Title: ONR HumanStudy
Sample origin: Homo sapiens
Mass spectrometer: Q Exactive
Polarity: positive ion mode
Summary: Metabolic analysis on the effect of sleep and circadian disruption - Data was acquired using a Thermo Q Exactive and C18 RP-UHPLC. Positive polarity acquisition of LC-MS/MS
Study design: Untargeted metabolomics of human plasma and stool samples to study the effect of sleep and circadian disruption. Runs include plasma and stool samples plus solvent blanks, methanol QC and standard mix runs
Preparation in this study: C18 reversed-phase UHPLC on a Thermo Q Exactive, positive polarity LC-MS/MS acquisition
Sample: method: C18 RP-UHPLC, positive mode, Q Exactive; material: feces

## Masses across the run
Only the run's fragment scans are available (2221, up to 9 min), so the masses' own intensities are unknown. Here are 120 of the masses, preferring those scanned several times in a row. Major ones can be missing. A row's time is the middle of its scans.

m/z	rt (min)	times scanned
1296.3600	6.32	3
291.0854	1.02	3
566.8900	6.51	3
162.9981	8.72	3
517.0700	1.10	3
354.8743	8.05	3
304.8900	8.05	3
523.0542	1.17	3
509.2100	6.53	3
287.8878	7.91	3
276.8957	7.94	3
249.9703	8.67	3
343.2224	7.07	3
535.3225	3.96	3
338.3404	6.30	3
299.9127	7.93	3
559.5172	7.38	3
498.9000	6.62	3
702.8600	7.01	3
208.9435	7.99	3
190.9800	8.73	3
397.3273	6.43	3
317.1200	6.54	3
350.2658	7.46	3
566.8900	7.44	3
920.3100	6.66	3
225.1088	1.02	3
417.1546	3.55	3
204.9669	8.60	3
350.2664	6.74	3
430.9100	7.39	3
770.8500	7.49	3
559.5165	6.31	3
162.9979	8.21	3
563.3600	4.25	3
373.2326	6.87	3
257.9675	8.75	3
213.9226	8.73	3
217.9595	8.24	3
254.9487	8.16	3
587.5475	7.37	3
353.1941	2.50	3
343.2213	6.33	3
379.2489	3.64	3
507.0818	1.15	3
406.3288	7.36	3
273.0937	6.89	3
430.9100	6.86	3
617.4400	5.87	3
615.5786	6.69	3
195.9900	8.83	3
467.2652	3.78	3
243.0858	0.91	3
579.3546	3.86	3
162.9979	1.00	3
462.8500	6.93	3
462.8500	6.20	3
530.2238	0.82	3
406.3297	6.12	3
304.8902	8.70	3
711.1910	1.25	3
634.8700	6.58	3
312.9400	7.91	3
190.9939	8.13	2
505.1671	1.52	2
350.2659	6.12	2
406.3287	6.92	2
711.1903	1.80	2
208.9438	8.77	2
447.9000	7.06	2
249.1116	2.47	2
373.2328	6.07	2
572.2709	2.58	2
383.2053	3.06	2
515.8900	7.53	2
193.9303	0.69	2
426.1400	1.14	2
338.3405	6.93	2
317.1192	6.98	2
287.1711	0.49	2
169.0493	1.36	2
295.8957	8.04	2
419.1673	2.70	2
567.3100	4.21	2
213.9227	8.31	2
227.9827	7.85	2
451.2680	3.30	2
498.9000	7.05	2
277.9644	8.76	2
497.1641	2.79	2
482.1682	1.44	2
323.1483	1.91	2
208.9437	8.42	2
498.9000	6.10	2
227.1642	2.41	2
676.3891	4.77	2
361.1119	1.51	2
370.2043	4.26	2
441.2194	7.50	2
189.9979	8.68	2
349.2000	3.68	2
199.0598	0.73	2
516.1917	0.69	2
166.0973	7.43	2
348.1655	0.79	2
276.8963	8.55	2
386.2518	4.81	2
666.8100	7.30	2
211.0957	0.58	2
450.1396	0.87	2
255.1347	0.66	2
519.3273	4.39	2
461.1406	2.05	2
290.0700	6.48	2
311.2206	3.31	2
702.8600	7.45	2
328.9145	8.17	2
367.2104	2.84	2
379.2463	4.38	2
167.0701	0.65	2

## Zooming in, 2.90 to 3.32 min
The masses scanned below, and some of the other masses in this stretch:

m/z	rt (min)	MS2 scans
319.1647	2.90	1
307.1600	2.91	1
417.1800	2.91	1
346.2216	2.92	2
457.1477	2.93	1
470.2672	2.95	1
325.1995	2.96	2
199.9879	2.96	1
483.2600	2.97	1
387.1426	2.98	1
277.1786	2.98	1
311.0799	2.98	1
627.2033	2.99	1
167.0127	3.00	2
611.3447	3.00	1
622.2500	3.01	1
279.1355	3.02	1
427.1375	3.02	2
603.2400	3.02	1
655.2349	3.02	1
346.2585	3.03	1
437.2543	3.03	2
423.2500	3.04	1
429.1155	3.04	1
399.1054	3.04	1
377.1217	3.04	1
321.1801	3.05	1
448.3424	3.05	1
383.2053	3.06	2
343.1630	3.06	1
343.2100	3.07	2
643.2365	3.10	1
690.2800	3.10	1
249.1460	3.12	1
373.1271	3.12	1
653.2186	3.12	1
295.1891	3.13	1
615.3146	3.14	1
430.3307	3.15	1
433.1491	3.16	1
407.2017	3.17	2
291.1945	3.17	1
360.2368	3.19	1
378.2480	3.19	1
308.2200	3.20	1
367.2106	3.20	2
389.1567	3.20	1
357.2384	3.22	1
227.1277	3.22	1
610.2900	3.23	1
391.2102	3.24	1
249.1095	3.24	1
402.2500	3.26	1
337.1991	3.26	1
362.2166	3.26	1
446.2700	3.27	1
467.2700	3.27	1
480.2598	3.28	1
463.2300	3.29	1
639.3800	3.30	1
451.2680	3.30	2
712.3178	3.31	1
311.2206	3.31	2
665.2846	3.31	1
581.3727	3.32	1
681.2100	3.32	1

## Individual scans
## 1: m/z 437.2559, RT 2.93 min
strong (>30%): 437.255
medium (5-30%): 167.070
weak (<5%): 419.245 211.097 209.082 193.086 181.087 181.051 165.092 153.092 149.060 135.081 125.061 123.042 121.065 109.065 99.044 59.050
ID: Neutral losses: H2O to 419.245. Best ion formula, uncertain: C25H33N4O3+. Another ion of the same compound would help confirm this. Estimated probability 0.57.

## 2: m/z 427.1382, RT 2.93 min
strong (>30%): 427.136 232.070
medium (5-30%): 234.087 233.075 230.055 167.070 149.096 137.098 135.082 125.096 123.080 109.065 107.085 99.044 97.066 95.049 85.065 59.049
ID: C21H24NaO8+; most likely C21H24O8 as [M+Na]+. No structure assigned. A better scan would help confirm this. Estimated probability 0.89.
Possible structures for C21H24O8 [M+Na]+ (probability): COC(=O)C=Cc1ccc(OC(CO)C(O)c2ccc(O)c(OC)c2)c(OC)c1 6%; armaosigenin, COc1cc(C(O)C(CO)Oc2c(OC)cc(C=CC=O)cc2OC)ccc1O 4%; other 90%

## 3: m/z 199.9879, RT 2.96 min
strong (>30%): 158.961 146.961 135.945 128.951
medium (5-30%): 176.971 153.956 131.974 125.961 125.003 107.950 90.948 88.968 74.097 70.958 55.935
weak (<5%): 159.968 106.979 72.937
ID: Likely inorganic or metal-containing ion. Estimated probability 0.80.

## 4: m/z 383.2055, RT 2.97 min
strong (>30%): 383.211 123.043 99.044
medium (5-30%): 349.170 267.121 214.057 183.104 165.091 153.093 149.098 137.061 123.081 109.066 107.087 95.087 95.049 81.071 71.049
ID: Small ions: 109.066 C7H9O+, 107.087 C8H11+, 95.087 C7H11+, 81.071 C6H9+.

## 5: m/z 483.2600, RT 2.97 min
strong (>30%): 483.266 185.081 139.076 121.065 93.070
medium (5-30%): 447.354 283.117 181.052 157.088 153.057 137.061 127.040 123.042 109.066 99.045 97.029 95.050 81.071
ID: Small ions: 109.066 C7H9O+, 99.045 C5H7O2+, 97.029 C5H5O2+, 93.070 C7H9+, 81.071 C6H9+. Ranked ion formulas (unconfirmed): C26H35N4O5+, score 0.19.

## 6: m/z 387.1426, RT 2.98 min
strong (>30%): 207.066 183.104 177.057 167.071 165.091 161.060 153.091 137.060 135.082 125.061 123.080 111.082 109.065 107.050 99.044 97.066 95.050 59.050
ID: Composition C21H23O7+; not identified further. A better scan would help confirm this. Estimated probability 0.96.
Possible structures for C21H24O8 [M+H-H2O]+ (probability): COc1cc(C=CC=O)ccc1OC(CO)C(O)c1cc(OC)c(O)c(OC)c1 18%; Nitidanin, COc1cc(C2Oc3cc(C=CCO)cc(OC)c3OC2CO)cc(OC)c1O 14%; C=CC(O)c1cc(OC)c2c(c1)OC(c1cc(OC)c(O)c(OC)c1)C(CO)O2 3%; other 65%

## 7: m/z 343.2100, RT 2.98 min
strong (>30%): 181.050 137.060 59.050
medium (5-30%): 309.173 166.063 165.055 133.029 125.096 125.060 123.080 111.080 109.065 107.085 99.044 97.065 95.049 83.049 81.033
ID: C18H31O6+; most likely C18H30O6 as [M+H]+. No structure assigned. A better scan would help confirm this. Estimated probability 0.76.

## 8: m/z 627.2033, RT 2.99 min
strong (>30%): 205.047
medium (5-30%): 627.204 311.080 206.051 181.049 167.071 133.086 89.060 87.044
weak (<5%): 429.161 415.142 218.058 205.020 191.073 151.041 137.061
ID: C30H36NaO13+; most likely C30H36O13 as [M+Na]+. No structure assigned. Another ion of the same compound would help confirm this. Estimated probability 0.91.

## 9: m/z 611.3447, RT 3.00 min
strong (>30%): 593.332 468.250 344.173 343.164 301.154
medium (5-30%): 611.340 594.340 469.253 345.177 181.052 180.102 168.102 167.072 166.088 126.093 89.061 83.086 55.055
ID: C33H47N4O7+; most likely C33H46N4O7 as [M+H]+. No structure assigned. Estimated probability 0.94.

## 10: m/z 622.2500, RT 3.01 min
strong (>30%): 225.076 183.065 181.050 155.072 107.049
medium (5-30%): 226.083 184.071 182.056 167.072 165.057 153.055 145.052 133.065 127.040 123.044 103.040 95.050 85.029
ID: Comes out with scan 8, and together they fit one molecule, C30H36O13, as [M+Na]+ there and [M+NH4]+ here. The ion is then C30H40NO13+.

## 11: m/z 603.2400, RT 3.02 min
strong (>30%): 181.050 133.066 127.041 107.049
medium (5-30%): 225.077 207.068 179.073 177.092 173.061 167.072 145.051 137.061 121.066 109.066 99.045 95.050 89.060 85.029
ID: Small ions: 89.060 C4H9O2+, 85.029 C4H5O2+.

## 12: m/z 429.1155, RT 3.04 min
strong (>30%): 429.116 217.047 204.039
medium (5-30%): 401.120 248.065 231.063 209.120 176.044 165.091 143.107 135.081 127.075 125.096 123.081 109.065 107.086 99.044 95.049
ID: C20H22NaO9+; most likely C20H22O9 as [M+Na]+. No structure assigned. Estimated probability 0.94.
Possible structures for C20H22O9 [M+Na]+ (probability): COc1cc(C(=O)C(CO)Oc2c(OC)cc(C=O)cc2OC)cc(OC)c1O (in silico) 13%; other 87%

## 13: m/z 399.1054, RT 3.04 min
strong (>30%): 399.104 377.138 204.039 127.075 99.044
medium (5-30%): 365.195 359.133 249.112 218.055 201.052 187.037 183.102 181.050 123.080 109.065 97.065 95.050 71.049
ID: C19H20NaO8+; most likely C19H20O8 as [M+Na]+. No structure assigned. Estimated probability 0.96.

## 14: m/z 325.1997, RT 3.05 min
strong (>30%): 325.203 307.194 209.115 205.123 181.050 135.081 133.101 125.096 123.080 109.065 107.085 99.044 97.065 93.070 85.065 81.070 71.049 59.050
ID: Composition C18H29O5+; not identified further. Another ion of the same compound would help confirm this. Estimated probability 0.96.

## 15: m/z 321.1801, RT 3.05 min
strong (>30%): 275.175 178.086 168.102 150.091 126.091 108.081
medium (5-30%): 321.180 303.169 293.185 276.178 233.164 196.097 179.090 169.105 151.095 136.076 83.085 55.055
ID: C17H25N2O4+; most likely C17H24N2O4 as [M+H]+. No structure assigned. Estimated probability 0.92.

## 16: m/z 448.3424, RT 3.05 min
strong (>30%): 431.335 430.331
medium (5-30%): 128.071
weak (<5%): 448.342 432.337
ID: Composition C27H46NO4+; not identified further. Estimated probability 1.00. Class: Steroids and steroid derivatives.

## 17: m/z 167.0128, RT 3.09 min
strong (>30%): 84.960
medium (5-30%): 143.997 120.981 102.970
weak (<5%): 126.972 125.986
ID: Likely inorganic or metal-containing ion. Estimated probability 0.80.

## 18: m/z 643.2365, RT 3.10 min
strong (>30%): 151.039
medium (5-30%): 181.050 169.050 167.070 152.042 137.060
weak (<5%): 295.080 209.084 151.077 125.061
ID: Composition C33H39O13+; not identified further. Estimated probability 0.97.

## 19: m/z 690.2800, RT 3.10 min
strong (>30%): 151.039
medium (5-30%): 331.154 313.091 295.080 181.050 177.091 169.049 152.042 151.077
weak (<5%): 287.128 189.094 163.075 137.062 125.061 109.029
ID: C34H44NO14+; most likely C34H40O14 as [M+NH4]+. No structure assigned. Estimated probability 0.99.
Possible structures for C34H40O14 [M+NH4]+ (probability): COc1cc(C(=O)OCC2OC(OCC3c4cc(CCCO)cc(OC)c4OC3c3ccc(O)c(OC)c3)C(O)C(O)C2O)ccc1O (in silico) 9%; Saccharumoside A, COc1cc(C(=O)OCC2OC(Oc3ccc(C4Oc5c(OC)cc(CCCO)cc5C4CO)cc3OC)C(O)C(O)C2O)ccc1O 8%; COc1cc(OC2OC(COC(=O)c3ccc(O)c(OC)c3)C(O)C(O)C2O)cc(C2Oc3c(OC)cc(CCCO)cc3C2CO)c1 7%; other 76%

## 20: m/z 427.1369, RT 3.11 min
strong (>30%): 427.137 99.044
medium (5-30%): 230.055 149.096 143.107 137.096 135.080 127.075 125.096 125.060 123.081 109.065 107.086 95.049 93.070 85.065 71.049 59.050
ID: C21H24NaO8+; most likely C21H24O8 as [M+Na]+. No structure assigned. Estimated probability 0.79.

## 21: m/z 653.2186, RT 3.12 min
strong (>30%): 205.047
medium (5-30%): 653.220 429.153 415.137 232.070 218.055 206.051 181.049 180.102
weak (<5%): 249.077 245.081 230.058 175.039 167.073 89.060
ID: C32H38NaO13+; most likely C32H38O13 as [M+Na]+. No structure assigned. Estimated probability 0.98.

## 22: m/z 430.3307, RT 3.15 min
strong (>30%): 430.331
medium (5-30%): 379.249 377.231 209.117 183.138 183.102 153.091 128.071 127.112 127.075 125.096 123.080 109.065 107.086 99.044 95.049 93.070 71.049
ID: Composition C27H44NO3+; not identified further. Estimated probability 0.94.

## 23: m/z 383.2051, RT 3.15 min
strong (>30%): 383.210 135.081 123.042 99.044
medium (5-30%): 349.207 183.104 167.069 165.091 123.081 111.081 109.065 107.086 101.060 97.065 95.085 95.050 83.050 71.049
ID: Small ions: 107.086 C8H11+, 95.085 C7H11+.

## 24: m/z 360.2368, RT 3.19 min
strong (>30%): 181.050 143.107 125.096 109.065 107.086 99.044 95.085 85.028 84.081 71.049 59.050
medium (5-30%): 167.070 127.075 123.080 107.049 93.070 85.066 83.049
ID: Composition C18H34NO6+; not identified further. Estimated probability 1.00.

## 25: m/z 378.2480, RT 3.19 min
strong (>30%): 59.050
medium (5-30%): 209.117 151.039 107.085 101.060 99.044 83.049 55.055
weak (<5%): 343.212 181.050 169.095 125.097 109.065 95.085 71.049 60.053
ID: C18H36NO7+; most likely C18H32O7 as [M+NH4]+. No structure assigned. Estimated probability 0.97.

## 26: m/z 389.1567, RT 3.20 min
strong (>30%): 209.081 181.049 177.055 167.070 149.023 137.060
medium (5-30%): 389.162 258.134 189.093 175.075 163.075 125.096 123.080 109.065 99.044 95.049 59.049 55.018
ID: [M+H]+ of C21H24O7; a weak lead is Medioresil, COc1cc(C2OCC3C(c4cc(OC)c(O)c(OC)c4)OCC23)ccc1O or something close to it. Estimated probability 0.68.
Possible structures for C21H24O7 [M+H]+ (probability): Medioresil, COc1cc(C2OCC3C(c4cc(OC)c(O)c(OC)c4)OCC23)ccc1O 29%; other 71%

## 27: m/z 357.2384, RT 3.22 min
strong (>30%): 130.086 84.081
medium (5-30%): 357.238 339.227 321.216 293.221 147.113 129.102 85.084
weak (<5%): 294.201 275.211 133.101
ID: Level 3: related to FA 11:1 amide of lysine, with +CO2 (+43.9898 Da). 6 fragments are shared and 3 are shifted. So [M+H]+ of C18H32N2O5. Reads as a carboxyl group added. The link is tentative.

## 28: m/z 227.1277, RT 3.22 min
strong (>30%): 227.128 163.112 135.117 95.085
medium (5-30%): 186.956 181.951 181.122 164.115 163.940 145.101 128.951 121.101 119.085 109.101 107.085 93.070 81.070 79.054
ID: C12H19O4+; most likely C12H18O4 as [M+H]+. No structure assigned. Estimated probability 0.90.

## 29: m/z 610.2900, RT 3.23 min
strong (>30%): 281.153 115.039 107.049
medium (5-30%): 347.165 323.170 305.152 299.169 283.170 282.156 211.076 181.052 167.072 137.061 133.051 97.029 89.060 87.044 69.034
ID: Composition C30H44NO12+; not identified further. Estimated probability 0.98.

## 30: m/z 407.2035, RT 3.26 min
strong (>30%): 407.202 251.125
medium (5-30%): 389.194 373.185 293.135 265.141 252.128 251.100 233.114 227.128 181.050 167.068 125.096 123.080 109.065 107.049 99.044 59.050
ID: C20H32NaO7+; most likely C20H32O7 as [M+Na]+. No structure assigned. A better scan would help confirm this. Estimated probability 0.87.

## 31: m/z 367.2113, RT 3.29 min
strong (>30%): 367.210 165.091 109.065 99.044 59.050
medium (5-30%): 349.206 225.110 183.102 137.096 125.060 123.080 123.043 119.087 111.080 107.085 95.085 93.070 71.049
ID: C20H31O6+; most likely C20H30O6 as [M+H]+. No structure assigned. A better scan would help confirm this. Estimated probability 0.77.

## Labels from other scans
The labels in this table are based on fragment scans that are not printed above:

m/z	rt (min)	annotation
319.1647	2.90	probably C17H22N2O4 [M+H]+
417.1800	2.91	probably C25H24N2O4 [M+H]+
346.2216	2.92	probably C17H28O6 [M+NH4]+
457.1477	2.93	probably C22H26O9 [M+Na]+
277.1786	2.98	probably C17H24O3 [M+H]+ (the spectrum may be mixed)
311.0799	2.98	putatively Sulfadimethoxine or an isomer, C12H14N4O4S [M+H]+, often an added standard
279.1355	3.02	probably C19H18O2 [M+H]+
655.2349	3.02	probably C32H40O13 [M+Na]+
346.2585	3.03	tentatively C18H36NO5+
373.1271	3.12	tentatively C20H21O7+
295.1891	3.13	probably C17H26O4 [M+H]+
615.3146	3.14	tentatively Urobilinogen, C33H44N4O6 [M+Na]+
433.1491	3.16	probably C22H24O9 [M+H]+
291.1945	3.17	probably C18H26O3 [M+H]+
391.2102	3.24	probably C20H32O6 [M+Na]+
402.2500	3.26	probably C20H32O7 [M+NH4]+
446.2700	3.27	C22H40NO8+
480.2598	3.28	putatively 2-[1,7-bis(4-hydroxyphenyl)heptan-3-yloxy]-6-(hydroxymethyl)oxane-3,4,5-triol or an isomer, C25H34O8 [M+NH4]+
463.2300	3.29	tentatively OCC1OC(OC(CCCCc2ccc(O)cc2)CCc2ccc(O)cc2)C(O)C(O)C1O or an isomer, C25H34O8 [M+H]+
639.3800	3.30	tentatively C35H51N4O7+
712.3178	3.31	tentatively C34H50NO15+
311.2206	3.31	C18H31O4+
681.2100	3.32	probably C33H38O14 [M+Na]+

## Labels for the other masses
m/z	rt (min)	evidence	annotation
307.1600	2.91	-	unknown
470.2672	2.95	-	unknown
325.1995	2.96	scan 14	probably C18H29O5+
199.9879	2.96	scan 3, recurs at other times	probably an inorganic or metal-containing ion (perhaps background, or a peak's tail)
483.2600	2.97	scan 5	unknown
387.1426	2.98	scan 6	probably C21H23O7+
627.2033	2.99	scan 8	probably C30H36O13 [M+Na]+
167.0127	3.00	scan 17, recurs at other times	probably an inorganic or metal-containing ion (perhaps background, or a peak's tail)
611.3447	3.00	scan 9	probably C33H46N4O7 [M+H]+
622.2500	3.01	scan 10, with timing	probably [M+NH4]+ of the molecule that gives 627.2033 (C30H36O13)
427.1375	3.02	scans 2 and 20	probably C21H24O8 [M+Na]+
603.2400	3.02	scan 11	unknown
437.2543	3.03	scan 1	tentatively C25H33N4O3+
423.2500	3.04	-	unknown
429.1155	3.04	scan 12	probably C20H22O9 [M+Na]+
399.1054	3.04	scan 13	probably C19H20O8 [M+Na]+
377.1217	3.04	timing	probably [M+H]+ of the molecule that gives 399.1054 (C19H20O8)
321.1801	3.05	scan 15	probably C17H24N2O4 [M+H]+
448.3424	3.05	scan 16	C27H46NO4+
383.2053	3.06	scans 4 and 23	unknown
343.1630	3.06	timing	probably [M+Na]+ of the molecule that gives 321.1801 (C17H24N2O4)
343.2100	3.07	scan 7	probably C18H30O6 [M+H]+
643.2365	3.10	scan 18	C33H39O13+
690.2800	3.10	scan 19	probably C34H40O14 [M+NH4]+
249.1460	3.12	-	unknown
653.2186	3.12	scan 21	probably C32H38O13 [M+Na]+
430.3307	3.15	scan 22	C27H44NO3+
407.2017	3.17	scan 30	probably C20H32O7 [M+Na]+
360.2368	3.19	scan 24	C18H34NO6+
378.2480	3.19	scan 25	probably C18H32O7 [M+NH4]+
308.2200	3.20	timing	probably [M+NH4]+ of the molecule that gives 291.1945 (C18H26O3)
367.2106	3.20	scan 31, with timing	probably [M+H-H2O]+ of the molecule that gives 402.2500 (C20H32O7)
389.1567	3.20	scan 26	tentatively Medioresil or an isomer, C21H24O7 [M+H]+
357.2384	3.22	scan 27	probably C18H32N2O5 [M+H]+
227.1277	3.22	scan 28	probably C12H18O4 [M+H]+
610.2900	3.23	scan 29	C30H44NO12+
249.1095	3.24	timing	probably [M+Na]+ of the molecule that gives 227.1277 (C12H18O4)
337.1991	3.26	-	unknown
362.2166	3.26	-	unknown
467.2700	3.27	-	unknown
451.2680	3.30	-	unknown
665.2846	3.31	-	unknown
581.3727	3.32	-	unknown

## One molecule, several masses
- At 2.99 min, 2 masses probably come from one molecule, C30H36O13: 627.2033 [M+Na]+ and 622.2500 [M+NH4]+.
- At 3.04 min, 2 masses probably come from one molecule, C19H20O8: 399.1054 [M+Na]+ and 377.1217 [M+H]+.
- At 3.05 min, 2 masses probably come from one molecule, C17H24N2O4: 321.1801 [M+H]+ and 343.1630 [M+Na]+.
- At 3.17 min, 2 masses probably come from one molecule, C18H26O3: 291.1945 [M+H]+ and 308.2200 [M+NH4]+.
- At 3.22 min, 2 masses probably come from one molecule, C12H18O4: 227.1277 [M+H]+ and 249.1095 [M+Na]+.
- At 3.26 min, 2 masses probably come from one molecule, C20H32O7: 402.2500 [M+NH4]+ and 367.2106 [M+H-H2O]+.